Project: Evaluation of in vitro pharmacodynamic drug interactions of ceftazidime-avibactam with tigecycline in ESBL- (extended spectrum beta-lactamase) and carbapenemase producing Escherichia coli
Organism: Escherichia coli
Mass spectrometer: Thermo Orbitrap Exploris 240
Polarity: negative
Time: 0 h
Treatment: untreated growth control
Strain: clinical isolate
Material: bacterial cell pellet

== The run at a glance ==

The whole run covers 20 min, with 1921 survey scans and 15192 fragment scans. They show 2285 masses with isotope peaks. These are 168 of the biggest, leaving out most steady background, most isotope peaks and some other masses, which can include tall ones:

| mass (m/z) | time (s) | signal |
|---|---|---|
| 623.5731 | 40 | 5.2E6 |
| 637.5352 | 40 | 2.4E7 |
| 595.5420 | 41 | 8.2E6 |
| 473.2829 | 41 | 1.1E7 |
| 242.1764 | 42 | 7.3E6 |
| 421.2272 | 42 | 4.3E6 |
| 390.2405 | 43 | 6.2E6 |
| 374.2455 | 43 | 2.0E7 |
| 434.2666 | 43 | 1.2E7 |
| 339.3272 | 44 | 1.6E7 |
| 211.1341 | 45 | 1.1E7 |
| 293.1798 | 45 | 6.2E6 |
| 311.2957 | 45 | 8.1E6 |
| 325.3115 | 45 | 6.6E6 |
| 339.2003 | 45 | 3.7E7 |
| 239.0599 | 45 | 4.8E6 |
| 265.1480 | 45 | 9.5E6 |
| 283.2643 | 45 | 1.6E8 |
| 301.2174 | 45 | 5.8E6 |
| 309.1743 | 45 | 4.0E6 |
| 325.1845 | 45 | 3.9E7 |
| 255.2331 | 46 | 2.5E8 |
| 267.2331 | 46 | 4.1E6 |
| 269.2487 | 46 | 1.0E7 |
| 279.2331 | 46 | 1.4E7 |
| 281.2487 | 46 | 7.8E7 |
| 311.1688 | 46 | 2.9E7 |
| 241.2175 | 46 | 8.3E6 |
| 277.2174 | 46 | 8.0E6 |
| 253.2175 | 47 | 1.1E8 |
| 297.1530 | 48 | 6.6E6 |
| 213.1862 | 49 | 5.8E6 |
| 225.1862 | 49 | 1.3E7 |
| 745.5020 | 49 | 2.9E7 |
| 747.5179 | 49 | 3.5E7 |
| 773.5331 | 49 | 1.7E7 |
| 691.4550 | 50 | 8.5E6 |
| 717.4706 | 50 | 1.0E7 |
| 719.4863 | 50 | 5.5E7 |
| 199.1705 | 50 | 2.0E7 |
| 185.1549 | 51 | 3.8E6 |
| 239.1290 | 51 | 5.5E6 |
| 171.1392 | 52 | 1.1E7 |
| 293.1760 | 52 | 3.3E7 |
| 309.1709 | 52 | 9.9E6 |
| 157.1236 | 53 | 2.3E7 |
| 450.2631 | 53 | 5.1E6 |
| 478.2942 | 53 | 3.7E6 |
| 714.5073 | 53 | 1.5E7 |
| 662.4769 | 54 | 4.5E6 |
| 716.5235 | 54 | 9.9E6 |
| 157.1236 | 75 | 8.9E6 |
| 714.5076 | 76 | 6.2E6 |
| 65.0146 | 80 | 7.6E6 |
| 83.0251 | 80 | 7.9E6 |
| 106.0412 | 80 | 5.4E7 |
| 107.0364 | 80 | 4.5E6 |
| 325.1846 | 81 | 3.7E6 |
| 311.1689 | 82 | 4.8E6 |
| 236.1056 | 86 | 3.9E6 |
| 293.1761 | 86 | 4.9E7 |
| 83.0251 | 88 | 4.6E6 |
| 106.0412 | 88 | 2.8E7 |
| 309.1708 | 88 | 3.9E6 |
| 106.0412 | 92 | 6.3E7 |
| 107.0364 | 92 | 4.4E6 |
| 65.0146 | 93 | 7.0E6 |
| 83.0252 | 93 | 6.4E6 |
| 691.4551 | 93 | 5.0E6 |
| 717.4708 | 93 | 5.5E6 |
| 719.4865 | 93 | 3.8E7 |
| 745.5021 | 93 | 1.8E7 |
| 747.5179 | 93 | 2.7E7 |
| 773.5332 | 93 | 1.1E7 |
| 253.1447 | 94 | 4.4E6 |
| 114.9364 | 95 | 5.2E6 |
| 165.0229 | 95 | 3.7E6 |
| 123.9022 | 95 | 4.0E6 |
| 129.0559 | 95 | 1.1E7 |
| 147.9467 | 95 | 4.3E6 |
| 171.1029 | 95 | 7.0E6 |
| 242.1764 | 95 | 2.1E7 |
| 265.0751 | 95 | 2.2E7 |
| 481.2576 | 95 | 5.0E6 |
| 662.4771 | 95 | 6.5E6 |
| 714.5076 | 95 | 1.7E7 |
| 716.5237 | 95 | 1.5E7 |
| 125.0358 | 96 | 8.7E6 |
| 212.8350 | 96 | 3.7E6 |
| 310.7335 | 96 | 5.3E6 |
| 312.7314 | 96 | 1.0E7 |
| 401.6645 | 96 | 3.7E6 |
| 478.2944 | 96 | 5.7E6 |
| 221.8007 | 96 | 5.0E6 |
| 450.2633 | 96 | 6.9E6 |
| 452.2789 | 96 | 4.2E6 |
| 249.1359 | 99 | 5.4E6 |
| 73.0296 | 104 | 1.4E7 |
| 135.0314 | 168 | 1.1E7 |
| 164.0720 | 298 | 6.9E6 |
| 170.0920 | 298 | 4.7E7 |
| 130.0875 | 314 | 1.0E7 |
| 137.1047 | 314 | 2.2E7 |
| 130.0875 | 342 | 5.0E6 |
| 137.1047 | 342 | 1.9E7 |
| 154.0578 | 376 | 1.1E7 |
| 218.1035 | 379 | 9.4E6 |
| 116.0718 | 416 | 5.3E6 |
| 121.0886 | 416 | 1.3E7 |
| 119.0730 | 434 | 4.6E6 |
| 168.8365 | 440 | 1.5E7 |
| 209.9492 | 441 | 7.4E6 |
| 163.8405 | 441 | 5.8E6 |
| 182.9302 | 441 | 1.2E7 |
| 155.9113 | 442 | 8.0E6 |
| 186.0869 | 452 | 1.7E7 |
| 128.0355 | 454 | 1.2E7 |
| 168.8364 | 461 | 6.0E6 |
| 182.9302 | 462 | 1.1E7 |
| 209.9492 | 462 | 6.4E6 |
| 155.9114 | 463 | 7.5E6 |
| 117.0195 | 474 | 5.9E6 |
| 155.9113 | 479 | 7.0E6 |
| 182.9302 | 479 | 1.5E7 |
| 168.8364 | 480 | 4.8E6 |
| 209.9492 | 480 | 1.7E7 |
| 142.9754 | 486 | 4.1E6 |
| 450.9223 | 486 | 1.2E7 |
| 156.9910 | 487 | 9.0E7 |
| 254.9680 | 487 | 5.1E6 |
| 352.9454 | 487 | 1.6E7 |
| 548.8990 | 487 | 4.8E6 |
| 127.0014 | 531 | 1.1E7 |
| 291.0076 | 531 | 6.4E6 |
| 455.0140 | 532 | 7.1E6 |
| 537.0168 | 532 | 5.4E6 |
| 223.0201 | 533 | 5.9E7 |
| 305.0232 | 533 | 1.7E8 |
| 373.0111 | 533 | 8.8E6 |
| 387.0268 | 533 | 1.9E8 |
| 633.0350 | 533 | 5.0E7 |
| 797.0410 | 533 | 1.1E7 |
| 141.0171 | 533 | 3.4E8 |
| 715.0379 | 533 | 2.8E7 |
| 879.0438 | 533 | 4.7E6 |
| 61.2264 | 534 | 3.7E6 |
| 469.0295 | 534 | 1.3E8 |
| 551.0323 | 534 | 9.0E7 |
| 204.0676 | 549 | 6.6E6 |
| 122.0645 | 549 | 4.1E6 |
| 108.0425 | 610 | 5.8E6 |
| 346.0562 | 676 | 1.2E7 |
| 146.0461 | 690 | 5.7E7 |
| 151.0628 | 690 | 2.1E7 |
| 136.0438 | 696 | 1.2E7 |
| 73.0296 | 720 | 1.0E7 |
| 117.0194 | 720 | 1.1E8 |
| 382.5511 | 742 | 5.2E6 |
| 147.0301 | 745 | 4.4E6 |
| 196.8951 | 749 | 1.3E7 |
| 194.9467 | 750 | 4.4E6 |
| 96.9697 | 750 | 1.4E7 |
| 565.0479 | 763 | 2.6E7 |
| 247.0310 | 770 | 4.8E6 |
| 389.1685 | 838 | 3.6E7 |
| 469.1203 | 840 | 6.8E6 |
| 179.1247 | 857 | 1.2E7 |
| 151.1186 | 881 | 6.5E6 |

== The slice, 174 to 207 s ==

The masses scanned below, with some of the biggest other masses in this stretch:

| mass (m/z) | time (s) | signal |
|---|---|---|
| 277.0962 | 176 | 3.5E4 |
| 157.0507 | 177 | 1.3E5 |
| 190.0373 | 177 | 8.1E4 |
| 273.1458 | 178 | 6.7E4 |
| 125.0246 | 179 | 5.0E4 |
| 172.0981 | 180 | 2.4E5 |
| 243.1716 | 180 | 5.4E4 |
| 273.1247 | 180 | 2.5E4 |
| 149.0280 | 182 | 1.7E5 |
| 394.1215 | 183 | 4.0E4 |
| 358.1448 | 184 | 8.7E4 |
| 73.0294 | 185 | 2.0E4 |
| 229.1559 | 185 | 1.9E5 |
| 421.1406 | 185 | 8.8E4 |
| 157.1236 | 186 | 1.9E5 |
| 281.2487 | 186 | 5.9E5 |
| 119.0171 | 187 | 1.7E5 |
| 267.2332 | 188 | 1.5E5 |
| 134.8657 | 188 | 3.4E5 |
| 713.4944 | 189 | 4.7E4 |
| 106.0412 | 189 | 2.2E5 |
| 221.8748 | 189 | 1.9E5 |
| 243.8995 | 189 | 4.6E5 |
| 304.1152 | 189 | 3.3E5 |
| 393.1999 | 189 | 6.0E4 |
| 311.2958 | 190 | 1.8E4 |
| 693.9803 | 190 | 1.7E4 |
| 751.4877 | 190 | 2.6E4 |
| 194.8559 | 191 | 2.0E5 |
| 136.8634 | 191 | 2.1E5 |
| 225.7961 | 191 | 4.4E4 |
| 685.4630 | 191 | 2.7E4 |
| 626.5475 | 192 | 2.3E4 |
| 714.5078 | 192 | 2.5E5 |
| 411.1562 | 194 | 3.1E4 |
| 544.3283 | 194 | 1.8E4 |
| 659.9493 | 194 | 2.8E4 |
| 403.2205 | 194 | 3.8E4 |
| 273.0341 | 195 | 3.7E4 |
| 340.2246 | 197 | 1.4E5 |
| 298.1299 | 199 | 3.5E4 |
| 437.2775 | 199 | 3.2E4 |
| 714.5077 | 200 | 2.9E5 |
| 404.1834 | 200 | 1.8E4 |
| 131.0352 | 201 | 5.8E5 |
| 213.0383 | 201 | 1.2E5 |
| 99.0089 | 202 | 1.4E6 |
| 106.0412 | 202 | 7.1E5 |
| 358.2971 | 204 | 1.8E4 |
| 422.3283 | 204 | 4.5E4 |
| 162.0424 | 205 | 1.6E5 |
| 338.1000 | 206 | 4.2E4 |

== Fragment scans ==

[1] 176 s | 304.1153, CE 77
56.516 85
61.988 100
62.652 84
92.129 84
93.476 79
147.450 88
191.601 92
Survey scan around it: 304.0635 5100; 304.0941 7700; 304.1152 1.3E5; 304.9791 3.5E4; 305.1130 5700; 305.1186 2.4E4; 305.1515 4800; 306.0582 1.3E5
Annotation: Tentative composition C11H18N3O7-. A better scan would help confirm this. Much of the strong signal is not assigned to this ion.

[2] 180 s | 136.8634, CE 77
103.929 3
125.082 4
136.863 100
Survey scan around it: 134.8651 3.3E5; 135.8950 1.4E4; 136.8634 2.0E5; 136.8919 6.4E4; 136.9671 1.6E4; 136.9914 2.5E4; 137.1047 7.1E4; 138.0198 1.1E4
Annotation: Likely inorganic or metal-containing ion. A better scan would help confirm this.

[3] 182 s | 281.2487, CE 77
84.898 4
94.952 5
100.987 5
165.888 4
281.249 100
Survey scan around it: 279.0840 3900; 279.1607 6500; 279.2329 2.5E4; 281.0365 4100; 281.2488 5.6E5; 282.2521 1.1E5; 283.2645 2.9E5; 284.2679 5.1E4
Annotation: The ion is C18H33O2-. May be an in-source fragment.

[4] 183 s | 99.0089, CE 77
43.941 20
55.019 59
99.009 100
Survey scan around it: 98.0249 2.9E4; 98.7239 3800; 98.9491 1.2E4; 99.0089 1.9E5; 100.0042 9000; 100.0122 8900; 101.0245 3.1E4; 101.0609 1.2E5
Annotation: Neutral losses: CO2 to 55.019. Ion C4H3O3-, likely [M-H]- of C4H4O3; structure open. A better scan would help confirm this.

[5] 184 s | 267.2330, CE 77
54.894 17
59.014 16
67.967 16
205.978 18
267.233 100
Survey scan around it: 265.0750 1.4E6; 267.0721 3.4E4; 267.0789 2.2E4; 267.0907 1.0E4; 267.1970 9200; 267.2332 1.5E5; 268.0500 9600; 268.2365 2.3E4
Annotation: Tentative composition C17H31O2-. A better scan would help confirm this.

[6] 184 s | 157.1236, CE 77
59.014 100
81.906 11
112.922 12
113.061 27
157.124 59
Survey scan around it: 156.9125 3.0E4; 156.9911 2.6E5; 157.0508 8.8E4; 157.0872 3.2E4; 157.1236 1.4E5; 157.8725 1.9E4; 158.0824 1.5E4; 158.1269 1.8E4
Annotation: Fragments: 113.061 C6H9O2-, 59.014 C2H3O2-. Ion C9H17O2-, likely [M-H]- of C9H18O2; structure open.

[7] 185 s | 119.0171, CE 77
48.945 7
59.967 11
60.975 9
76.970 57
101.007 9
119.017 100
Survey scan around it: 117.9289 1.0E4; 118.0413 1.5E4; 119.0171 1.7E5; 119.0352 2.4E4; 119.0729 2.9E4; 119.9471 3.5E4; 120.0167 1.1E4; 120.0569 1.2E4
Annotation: Neutral losses: H2O to 101.007, C3H6 to 76.970. Tentative composition C4H7O2S-. Class: Sulfonyls.

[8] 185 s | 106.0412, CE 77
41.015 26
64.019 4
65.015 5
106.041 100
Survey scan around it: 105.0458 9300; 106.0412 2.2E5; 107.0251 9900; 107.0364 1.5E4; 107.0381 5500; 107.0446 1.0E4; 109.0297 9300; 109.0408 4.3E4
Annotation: Ion C5H4N3-, likely [M-H]- of C5H5N3; structure open.
Candidates for C5H5N3 [M-H]-, with the chance of each:
- 5-ethynyl-1H-imidazol-2-amine, C#Cc1cnc(N)[nH]1 11%
- CC(CC#N)=NC#N (in silico) 4%
- none of these 85%

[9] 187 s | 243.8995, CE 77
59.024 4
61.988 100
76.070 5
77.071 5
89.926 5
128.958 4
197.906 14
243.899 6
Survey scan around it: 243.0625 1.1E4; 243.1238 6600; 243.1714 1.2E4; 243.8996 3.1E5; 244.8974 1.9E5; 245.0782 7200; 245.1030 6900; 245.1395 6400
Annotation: Likely inorganic or metal-containing ion. A better scan would help confirm this.

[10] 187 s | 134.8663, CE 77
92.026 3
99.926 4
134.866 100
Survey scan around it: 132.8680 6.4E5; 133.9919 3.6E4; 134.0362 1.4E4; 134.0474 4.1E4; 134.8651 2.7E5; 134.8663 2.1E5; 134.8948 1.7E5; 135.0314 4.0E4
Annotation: Likely inorganic or metal-containing ion. A better scan would help confirm this. The spectrum may be mixed.

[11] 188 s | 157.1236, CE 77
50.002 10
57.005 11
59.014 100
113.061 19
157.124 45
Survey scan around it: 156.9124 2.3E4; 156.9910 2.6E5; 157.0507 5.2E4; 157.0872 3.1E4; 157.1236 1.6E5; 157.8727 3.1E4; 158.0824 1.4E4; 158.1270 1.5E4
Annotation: Ion C9H17O2-, likely [M-H]- of C9H18O2; structure open.
Candidates for C9H18O2 [M-H]-, with the chance of each:
- Heptyl acetate, CCCCCCCOC(C)=O 28%
- none of these 72%

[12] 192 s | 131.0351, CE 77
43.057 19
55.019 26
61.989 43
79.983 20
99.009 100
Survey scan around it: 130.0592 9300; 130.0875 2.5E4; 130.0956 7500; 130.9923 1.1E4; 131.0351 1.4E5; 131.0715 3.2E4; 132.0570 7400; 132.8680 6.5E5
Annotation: The ion is C5H7O4-.

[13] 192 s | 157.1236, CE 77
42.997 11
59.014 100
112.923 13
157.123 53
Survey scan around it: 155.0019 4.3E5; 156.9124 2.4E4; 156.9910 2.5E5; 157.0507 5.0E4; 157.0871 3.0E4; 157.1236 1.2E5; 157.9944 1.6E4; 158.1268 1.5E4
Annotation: Ion C9H17O2-, likely [M-H]- of C9H18O2; structure open.
Candidates for C9H18O2 [M-H]-, with the chance of each:
- Heptyl acetate, CCCCCCCOC(C)=O 29%
- none of these 71%

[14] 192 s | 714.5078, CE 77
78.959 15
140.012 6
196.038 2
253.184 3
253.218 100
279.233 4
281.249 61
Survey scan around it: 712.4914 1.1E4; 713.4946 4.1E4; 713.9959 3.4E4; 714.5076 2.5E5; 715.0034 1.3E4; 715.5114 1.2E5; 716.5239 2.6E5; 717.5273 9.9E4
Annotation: Level 3: PE 16:1_18:1 | C39H74NO8P | [M-H]-.

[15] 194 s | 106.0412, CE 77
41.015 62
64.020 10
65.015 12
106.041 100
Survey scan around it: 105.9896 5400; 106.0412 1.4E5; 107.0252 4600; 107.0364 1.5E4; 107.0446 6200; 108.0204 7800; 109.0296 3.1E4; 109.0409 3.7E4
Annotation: Ion C5H4N3-, likely [M-H]- of C5H5N3; structure open.
Candidates for C5H5N3 [M-H]-, with the chance of each:
- 5-ethynyl-1H-imidazol-2-amine, C#Cc1cnc(N)[nH]1 11%
- CC(CC#N)=NC#N (in silico) 4%
- none of these 85%

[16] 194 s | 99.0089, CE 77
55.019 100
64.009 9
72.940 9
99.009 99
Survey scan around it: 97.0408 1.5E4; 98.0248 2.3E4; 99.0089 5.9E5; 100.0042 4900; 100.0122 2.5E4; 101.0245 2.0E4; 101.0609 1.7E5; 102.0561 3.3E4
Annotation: Ion C4H3O3-, likely [M-H]- of C4H4O3; structure open.
Candidates for C4H4O3 [M-H]-, with the chance of each:
- Succinic anhydride, O=C1CCC(=O)O1 18%
- none of these 82%

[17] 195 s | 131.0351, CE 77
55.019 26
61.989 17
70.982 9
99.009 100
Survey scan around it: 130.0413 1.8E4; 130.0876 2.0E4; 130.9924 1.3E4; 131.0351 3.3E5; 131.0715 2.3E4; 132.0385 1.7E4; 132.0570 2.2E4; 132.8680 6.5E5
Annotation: Fragments: 99.009 C4H3O3-, 55.019 C3H3O-. The ion is C5H7O4-.

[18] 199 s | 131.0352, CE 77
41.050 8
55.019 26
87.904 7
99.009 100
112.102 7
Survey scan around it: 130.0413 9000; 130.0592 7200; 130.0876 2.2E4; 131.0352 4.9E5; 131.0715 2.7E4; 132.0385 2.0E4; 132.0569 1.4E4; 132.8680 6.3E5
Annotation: The ion is C5H7O4-.

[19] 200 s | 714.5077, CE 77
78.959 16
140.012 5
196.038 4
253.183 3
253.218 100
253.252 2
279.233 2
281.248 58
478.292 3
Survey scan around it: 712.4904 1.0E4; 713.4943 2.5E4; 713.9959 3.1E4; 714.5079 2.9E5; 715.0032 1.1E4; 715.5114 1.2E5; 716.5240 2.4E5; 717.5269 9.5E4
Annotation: Lipid: PE 16:1_18:1 (C39H74NO8P, [M-H]-).

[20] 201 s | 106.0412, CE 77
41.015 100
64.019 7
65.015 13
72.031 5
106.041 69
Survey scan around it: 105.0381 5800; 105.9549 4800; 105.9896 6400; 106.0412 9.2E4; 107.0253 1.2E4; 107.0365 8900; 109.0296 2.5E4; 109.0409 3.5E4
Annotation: Fragment formulas: 65.015 C3HN2-, 64.019 C4H2N-. Ion C5H4N3-, likely [M-H]- of C5H5N3; structure open.
Candidates for C5H5N3 [M-H]-, with the chance of each:
- 5-ethynyl-1H-imidazol-2-amine, C#Cc1cnc(N)[nH]1 11%
- CC(CC#N)=NC#N (in silico) 4%
- none of these 85%

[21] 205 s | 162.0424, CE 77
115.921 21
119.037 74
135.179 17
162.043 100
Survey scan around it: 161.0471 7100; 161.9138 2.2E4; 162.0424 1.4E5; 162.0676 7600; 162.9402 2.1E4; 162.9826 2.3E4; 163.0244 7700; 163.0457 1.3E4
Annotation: Ion C6H4N5O-, likely [M-H]- of C6H5N5O; structure open.
Candidates for C6H5N5O [M-H]-, with the chance of each:
- Pterin, Nc1nc(O)c2nccnc2n1 48%
- 6-imino-1-methylpurin-2-one, CN1C(=N)C2=NC=NC2=NC1=O 5%
- none of these 47%

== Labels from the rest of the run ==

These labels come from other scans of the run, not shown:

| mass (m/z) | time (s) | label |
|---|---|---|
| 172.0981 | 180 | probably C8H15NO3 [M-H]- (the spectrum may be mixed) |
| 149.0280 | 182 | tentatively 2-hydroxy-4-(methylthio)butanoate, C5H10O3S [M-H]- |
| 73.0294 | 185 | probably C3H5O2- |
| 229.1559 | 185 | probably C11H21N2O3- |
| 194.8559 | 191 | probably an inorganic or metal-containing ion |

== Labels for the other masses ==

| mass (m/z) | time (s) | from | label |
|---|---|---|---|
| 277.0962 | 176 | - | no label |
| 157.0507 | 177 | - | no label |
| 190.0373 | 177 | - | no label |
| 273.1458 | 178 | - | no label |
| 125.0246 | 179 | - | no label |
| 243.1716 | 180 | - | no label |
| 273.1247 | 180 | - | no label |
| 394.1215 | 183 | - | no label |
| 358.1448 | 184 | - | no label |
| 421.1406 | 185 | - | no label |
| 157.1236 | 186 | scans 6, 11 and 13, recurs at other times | probably C9H18O2 [M-H]- (perhaps background, or a peak's tail) |
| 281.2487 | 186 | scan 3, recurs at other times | probably C18H33O2- (perhaps background, or a peak's tail) |
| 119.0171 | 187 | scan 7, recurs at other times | tentatively C4H7O2S- (perhaps background, or a peak's tail) |
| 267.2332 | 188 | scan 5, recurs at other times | tentatively C17H31O2- (perhaps background, or a peak's tail) |
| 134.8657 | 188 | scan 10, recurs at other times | probably an inorganic or metal-containing ion (perhaps background, or a peak's tail) |
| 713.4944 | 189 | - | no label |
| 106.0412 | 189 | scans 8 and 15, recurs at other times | probably C5H5N3 [M-H]- (perhaps background, or a peak's tail) |
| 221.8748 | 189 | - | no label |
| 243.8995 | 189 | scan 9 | probably an inorganic or metal-containing ion |
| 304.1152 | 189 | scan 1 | tentatively C11H18N3O7- (the spectrum may be mixed) |
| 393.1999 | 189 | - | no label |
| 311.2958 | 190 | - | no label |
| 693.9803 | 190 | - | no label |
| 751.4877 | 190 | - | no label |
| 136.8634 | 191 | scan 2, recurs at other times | probably an inorganic or metal-containing ion (perhaps background, or a peak's tail) |
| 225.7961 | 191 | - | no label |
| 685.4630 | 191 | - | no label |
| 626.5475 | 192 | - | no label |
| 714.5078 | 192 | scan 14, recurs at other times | PE 16:1_18:1, C39H74NO8P [M-H]- (perhaps background, or a peak's tail) |
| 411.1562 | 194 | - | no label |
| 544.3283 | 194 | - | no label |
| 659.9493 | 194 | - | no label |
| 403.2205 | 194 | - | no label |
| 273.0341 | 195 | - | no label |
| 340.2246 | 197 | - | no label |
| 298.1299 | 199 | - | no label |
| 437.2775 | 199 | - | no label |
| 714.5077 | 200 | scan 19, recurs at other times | PE 16:1_18:1, C39H74NO8P [M-H]- (perhaps background, or a peak's tail) |
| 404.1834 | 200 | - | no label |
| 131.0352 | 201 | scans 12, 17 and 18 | C5H7O4- |
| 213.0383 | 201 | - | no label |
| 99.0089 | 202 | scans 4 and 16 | probably C4H4O3 [M-H]- |
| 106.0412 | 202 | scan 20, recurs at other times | probably C5H5N3 [M-H]- (perhaps background, or a peak's tail) |
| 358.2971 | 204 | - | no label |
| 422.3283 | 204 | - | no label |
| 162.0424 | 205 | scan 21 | probably C6H5N5O [M-H]- |
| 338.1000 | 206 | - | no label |